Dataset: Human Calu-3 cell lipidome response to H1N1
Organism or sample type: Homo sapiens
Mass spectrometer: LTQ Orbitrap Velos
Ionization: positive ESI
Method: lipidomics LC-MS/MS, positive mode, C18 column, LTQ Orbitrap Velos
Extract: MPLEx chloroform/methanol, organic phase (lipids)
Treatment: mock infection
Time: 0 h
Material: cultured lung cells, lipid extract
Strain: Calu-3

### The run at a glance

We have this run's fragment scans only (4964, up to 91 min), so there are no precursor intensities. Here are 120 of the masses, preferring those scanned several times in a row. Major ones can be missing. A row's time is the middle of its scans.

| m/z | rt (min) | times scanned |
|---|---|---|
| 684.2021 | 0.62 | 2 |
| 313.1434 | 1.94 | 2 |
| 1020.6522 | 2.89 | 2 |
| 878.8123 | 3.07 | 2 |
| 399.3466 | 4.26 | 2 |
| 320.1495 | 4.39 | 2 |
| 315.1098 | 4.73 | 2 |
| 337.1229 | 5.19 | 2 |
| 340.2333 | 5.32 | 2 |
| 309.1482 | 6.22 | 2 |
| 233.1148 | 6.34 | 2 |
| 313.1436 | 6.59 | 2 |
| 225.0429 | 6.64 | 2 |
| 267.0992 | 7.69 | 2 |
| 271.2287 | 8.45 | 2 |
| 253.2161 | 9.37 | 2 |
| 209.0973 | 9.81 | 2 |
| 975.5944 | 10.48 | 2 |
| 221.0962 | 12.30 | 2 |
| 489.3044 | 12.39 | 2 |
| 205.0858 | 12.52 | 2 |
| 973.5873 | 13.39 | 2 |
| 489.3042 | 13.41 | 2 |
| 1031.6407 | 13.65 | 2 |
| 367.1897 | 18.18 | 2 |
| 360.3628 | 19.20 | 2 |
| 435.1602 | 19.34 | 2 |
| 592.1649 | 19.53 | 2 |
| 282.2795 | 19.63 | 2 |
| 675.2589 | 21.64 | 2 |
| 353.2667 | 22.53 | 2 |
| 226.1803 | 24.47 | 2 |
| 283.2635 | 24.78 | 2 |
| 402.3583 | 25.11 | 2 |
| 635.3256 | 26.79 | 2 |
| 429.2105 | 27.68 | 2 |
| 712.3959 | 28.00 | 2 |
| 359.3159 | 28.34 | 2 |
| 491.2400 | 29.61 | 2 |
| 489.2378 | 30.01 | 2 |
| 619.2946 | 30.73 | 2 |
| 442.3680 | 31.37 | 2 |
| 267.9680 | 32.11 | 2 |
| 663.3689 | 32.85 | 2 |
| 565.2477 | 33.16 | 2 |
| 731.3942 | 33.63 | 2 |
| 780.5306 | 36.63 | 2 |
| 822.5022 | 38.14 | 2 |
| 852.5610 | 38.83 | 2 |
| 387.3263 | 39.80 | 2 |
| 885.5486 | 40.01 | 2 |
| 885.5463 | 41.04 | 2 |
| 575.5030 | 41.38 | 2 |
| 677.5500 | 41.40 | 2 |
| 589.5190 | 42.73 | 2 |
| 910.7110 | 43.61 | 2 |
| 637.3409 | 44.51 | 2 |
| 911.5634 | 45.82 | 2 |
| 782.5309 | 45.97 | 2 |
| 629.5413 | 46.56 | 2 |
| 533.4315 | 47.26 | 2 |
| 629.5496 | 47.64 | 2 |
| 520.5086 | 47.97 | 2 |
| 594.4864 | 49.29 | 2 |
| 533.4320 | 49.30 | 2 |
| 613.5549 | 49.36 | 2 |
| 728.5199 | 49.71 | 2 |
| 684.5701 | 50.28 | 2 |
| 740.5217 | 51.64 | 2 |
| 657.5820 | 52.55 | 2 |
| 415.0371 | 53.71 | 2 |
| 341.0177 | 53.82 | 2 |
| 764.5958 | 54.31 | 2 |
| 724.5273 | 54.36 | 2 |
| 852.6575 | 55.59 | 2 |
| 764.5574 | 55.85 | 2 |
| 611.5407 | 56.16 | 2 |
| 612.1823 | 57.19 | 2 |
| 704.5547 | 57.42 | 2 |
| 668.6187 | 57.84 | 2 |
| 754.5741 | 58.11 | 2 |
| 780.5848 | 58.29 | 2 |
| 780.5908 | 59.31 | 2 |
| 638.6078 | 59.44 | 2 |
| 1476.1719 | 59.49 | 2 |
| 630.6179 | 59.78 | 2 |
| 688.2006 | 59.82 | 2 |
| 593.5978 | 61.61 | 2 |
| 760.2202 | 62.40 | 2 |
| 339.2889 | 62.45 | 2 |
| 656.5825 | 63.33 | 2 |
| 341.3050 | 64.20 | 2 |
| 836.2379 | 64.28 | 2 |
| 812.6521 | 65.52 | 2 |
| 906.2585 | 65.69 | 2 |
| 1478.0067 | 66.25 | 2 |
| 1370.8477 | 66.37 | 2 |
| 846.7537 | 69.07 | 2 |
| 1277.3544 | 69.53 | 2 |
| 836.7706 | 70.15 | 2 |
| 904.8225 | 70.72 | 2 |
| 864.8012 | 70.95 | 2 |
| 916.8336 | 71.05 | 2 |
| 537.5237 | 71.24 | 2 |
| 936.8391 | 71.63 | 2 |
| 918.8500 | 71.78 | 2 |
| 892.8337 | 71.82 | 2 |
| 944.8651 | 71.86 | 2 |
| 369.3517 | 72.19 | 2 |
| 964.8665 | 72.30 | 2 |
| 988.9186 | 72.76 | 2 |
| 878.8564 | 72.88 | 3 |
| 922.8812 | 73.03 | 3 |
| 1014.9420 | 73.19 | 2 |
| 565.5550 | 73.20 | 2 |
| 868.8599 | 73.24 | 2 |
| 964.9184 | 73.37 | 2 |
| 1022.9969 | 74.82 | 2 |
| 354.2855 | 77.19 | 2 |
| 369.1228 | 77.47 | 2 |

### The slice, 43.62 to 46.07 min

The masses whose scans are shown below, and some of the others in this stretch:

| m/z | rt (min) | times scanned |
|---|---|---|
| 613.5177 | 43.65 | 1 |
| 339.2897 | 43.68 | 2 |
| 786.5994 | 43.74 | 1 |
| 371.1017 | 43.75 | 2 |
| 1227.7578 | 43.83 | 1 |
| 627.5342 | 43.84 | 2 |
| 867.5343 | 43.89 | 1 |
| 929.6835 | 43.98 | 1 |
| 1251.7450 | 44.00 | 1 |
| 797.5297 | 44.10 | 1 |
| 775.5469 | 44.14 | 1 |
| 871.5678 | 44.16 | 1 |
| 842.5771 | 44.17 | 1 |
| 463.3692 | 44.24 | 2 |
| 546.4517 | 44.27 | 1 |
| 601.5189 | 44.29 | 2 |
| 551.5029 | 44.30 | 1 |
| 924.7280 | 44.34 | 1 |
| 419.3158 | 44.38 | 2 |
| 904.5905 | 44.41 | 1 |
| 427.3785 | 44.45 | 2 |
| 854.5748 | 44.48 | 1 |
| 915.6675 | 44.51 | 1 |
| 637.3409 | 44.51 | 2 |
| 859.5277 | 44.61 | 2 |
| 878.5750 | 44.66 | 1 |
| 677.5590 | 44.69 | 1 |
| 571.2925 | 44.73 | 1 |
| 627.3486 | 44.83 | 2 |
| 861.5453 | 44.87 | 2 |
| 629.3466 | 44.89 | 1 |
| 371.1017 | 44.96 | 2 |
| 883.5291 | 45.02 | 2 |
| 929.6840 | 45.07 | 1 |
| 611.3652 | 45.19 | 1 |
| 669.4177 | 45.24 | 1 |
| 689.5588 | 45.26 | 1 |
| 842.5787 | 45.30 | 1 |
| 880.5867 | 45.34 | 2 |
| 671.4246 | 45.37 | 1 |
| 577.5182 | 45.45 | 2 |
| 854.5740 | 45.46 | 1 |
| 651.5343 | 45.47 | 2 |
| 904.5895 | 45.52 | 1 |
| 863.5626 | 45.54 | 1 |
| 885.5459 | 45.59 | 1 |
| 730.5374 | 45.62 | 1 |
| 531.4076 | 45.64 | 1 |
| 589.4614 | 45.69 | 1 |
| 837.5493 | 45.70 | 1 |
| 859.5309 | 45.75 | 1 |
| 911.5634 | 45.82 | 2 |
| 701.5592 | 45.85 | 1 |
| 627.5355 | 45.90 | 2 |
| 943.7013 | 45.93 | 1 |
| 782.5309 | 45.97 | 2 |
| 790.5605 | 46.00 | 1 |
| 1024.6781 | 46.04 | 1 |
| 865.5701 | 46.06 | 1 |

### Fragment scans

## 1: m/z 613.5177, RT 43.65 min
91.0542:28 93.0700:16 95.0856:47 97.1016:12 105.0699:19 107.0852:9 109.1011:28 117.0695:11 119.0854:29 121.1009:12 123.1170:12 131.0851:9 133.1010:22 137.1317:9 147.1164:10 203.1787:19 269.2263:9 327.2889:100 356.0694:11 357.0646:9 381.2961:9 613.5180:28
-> Tentative composition C40H69O4+.
Peaks:
613.5180: C40H69O4+ precursor
327.2889: C20H39O3+
269.2263: C20H29+
203.1787: C15H23+
147.1164: C11H15+
137.1317: C10H17+
133.1010: C10H13+
131.0851: C10H11+
123.1170: C9H15+
121.1009: C9H13+
119.0854: C9H11+
117.0695: C9H9+
109.1011: C8H13+
107.0852: C8H11+
105.0699: C8H9+
97.1016: C7H13+
95.0856: C7H11+
93.0700: C7H9+
91.0542: C7H7+

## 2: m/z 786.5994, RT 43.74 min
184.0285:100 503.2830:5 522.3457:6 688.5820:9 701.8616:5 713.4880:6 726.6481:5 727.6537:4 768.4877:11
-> Tentative composition C44H85NO8P+. Likely class: Glycerophospholipids.
Peaks:
688.5820: C43H79NO3P+
184.0285: C8H9O3P+•

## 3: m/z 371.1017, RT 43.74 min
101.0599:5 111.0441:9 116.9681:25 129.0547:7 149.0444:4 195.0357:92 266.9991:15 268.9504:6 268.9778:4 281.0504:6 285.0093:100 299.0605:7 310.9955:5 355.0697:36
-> Likely siloxane background ion.

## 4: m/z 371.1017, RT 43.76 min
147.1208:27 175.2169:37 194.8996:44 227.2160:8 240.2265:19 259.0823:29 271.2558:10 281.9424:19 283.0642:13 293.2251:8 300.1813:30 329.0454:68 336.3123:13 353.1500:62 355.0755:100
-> Likely siloxane background ion. This scan alone may not settle the call.

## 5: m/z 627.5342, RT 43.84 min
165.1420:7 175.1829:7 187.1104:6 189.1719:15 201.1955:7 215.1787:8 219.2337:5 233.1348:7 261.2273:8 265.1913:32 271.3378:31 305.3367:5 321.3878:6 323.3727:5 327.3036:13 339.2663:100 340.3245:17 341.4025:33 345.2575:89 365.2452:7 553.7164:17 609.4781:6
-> Tentative composition C41H71O4+. This scan alone may not settle the call.

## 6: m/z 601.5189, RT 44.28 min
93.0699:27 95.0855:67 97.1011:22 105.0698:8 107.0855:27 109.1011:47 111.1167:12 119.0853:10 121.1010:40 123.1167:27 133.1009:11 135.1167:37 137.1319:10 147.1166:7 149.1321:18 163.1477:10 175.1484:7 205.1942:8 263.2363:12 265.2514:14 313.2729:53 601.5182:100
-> Tentative composition C39H69O4+.
Peaks:
601.5182: C39H69O4+ precursor
313.2729: C19H37O3+
265.2514: C18H33O+
263.2363: C18H31O+
205.1942: C15H25+
175.1484: C13H19+
163.1477: C12H19+
149.1321: C11H17+
147.1166: C11H15+
137.1319: C10H17+
135.1167: C10H15+
133.1009: C10H13+
123.1167: C9H15+
121.1010: C9H13+
119.0853: C9H11+
111.1167: C8H15+
109.1011: C8H13+
107.0855: C8H11+
105.0698: C8H9+
97.1011: C7H13+
95.0855: C7H11+
93.0699: C7H9+

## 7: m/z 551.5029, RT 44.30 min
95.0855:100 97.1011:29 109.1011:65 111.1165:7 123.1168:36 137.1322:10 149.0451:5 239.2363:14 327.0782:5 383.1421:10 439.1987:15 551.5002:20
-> Ion formula C35H67O4+; adduct and structure open. Likely class: Glycerolipids.
Peaks:
551.5002: C35H67O4+ precursor
239.2363: C16H31O+
137.1322: C10H17+
123.1168: C9H15+
111.1165: C8H15+
109.1011: C8H13+
97.1011: C7H13+
95.0855: C7H11+

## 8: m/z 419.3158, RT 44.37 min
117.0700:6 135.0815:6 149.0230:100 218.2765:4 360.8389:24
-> Likely formula C26H42O4 ([M+H]+, ion C26H43O4+). This scan alone may not settle the call.
Peaks:
149.0230: C8H5O3+
117.0700: C9H9+

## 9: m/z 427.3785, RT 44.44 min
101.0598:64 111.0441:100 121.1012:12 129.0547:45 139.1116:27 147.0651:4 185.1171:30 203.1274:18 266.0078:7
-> Likely formula C26H50O4 ([M+H]+, ion C26H51O4+).
Peaks:
203.1274: C10H19O4+
185.1171: C10H17O3+
147.0651: C6H11O4+
139.1116: C9H15O+
129.0547: C6H9O3+
121.1012: C9H13+
111.0441: C6H7O2+
101.0598: C5H9O2+
Structure candidates for C26H50O4 [M+H]+, most likely first:
bis(8-methylnonyl) hexanedioate, CC(C)CCCCCCCOC(=O)CCCCC(=O)OCCCCCCCC(C)C: 0.21
didecyl hexanedioate, CCCCCCCCCCOC(=O)CCCCC(=O)OCCCCCCCCCC: 0.08
bis(5-methyl-2-propan-2-ylhexyl) hexanedioate, CC(C)CCC(COC(=O)CCCCC(=O)OCC(CCC(C)C)C(C)C)C(C)C: 0.03
none of these: 0.68

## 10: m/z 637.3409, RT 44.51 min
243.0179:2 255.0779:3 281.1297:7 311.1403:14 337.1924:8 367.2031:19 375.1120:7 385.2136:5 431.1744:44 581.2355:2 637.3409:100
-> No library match. Tentative formulas, best first: C34H55O7P2+ 0.25.

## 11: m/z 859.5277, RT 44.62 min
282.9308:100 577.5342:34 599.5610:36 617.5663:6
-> Tentative composition C43H81NaO13P+. This scan alone may not settle the call. Some main peaks are unassigned, so the spectrum may be mixed.

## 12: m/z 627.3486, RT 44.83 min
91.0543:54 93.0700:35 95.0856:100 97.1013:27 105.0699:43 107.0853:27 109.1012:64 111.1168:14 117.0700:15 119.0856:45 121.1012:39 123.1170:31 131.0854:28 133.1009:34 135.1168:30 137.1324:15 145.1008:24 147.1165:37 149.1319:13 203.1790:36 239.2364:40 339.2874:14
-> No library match. Tentative formulas, best first: C31H51N2O11+ 0.33. By mass alone: 149.1319 C11H17+, 147.1165 C11H15+, 145.1008 C11H13+, 137.1324 C10H17+, 135.1168 C10H15+, 133.1009 C10H13+, 131.0854 C10H11+, 123.1170 C9H15+, 121.1012 C9H13+, 119.0856 C9H11+, 117.0700 C9H9+, 111.1168 C8H15+, 109.1012 C8H13+, 107.0853 C8H11+, 105.0699 C8H9+, 97.1013 C7H13+, 95.0856 C7H11+, 93.0700 C7H9+, 91.0543 C7H7+.

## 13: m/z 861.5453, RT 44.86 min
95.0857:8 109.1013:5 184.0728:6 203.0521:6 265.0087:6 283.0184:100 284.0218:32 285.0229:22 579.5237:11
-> Tentative composition C43H83NaO13P+. Likely class: Glycerophospholipids.
Peaks:
283.0184: C6H13NaO9P+
265.0087: C6H11NaO8P+
203.0521: C6H12NaO6+
109.1013: C8H13+
95.0857: C7H11+

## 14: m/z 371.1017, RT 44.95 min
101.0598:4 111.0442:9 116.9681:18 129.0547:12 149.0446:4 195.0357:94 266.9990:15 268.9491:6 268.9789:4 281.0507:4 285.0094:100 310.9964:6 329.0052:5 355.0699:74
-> Likely siloxane background ion.

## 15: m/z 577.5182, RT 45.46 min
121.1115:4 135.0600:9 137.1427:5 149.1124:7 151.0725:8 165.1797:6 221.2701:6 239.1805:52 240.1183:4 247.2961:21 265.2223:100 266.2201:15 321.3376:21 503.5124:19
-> Ion formula C37H69O4+; adduct and structure open. This scan alone may not settle the call.

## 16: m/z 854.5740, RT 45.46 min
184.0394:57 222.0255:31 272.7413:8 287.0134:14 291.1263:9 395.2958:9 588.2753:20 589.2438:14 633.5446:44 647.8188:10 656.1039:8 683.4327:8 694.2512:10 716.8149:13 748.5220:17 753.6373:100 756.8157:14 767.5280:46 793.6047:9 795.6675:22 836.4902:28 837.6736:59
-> Tentative composition C43H85NO13P+. Another ion of the same compound would help confirm this. Some main peaks are unassigned, so the spectrum may be mixed.

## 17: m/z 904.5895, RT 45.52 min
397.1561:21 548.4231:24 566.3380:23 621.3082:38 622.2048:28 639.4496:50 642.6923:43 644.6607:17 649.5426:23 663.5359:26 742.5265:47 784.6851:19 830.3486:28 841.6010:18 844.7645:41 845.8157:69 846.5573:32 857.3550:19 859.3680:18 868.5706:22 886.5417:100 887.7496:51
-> Tentative composition C47H87NO13P+. Another ion of the same compound would help confirm this.

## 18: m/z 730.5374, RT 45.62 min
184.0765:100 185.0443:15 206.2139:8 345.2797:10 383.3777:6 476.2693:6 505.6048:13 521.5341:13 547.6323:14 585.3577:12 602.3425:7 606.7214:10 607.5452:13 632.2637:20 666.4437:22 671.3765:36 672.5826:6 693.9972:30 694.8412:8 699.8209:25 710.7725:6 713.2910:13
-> Likely formula C40H76NO8P ([M+H]+, ion C40H77NO8P+).

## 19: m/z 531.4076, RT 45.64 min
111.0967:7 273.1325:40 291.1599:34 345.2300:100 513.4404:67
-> Tentative composition C30H59O5S+. This scan alone may not settle the call. Some main peaks are unassigned, so the spectrum may be mixed.

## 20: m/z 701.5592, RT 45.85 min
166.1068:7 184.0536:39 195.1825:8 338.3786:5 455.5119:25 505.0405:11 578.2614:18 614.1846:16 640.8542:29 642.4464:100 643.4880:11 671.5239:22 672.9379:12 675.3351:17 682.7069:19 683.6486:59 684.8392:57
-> Tentative composition C39H78N2O6P+. This scan alone may not settle the call.

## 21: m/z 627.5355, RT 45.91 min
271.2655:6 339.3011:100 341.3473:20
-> Ion formula C41H71O4+; adduct and structure open. This scan alone may not settle the call. Some main peaks are unassigned, so the spectrum may be mixed.

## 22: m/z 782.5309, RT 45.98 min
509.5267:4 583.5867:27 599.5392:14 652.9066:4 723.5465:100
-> Tentative composition C41H78NNaO9P+.

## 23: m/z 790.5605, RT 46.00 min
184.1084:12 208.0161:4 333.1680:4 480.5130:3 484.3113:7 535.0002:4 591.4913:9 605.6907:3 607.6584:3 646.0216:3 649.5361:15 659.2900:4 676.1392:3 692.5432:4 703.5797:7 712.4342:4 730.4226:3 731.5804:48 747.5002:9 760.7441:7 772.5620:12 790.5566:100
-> Tentative composition C42H81NO10P+. Another ion of the same compound would help confirm this.

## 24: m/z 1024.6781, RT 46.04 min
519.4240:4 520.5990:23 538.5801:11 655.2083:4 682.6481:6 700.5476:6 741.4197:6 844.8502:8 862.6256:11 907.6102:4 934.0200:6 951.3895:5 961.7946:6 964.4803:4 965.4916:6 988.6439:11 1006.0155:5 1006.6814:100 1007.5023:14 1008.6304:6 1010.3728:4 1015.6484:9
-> Tentative composition C52H98NO18+. This scan alone may not settle the call.

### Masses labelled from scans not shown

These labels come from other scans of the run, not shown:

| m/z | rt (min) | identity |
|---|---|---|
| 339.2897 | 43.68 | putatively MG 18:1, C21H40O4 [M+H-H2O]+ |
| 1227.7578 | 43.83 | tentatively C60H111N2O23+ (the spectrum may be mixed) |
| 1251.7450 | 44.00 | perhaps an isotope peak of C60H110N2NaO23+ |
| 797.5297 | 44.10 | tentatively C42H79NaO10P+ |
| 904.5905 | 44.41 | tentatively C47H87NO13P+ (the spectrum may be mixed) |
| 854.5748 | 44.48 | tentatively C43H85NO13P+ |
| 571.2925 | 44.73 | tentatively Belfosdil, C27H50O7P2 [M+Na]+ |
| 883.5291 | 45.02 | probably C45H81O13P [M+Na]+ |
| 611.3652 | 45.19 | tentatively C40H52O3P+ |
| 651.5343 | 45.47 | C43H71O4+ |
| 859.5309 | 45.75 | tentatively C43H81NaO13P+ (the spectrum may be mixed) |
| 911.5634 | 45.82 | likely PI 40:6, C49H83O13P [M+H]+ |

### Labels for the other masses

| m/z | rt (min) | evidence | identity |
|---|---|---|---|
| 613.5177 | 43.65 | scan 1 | tentatively C40H69O4+ |
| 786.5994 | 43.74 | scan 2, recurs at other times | tentatively C44H85NO8P+ (perhaps background, or a peak's tail) |
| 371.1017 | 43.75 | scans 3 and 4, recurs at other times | probably a siloxane background ion (perhaps background, or a peak's tail) |
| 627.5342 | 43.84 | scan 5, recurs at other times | tentatively C41H71O4+ (perhaps background, or a peak's tail) |
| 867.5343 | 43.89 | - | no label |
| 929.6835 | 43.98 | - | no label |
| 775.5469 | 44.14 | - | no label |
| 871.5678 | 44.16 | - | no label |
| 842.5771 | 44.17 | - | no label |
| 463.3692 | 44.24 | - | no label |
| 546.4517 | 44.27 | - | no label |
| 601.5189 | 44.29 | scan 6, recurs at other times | tentatively C39H69O4+ (perhaps background, or a peak's tail) |
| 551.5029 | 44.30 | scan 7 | C35H67O4+ |
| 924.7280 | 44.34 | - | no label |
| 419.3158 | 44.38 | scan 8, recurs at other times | probably C26H42O4 [M+H]+ (perhaps background, or a peak's tail) |
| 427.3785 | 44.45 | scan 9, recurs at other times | probably C26H50O4 [M+H]+ (perhaps background, or a peak's tail) |
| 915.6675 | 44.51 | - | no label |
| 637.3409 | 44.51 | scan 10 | no label |
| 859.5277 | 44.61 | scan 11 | tentatively C43H81NaO13P+ (the spectrum may be mixed) |
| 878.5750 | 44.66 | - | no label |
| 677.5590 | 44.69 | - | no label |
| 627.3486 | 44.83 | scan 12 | no label |
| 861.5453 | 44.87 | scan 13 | tentatively C43H83NaO13P+ |
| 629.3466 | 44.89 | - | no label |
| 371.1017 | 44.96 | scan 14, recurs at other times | probably a siloxane background ion (perhaps background, or a peak's tail) |
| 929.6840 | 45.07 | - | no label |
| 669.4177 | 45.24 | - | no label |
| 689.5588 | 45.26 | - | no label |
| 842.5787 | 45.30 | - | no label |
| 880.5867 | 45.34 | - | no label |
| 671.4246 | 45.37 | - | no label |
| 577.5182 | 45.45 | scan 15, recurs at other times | probably C37H69O4+ (perhaps background, or a peak's tail) |
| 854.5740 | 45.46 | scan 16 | tentatively C43H85NO13P+ (the spectrum may be mixed) |
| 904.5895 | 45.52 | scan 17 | tentatively C47H87NO13P+ |
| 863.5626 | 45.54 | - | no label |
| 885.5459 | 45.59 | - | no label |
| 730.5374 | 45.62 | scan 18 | probably C40H76NO8P [M+H]+ |
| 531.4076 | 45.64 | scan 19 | tentatively C30H59O5S+ (the spectrum may be mixed) |
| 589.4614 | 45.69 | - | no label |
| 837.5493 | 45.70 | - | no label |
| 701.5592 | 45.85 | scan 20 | tentatively C39H78N2O6P+ |
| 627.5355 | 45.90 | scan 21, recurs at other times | probably C41H71O4+ (the spectrum may be mixed) (perhaps background, or a peak's tail) |
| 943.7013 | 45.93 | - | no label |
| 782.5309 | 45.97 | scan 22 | tentatively C41H78NNaO9P+ |
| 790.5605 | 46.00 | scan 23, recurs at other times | tentatively C42H81NO10P+ (perhaps background, or a peak's tail) |
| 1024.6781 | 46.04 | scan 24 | tentatively C52H98NO18+ |
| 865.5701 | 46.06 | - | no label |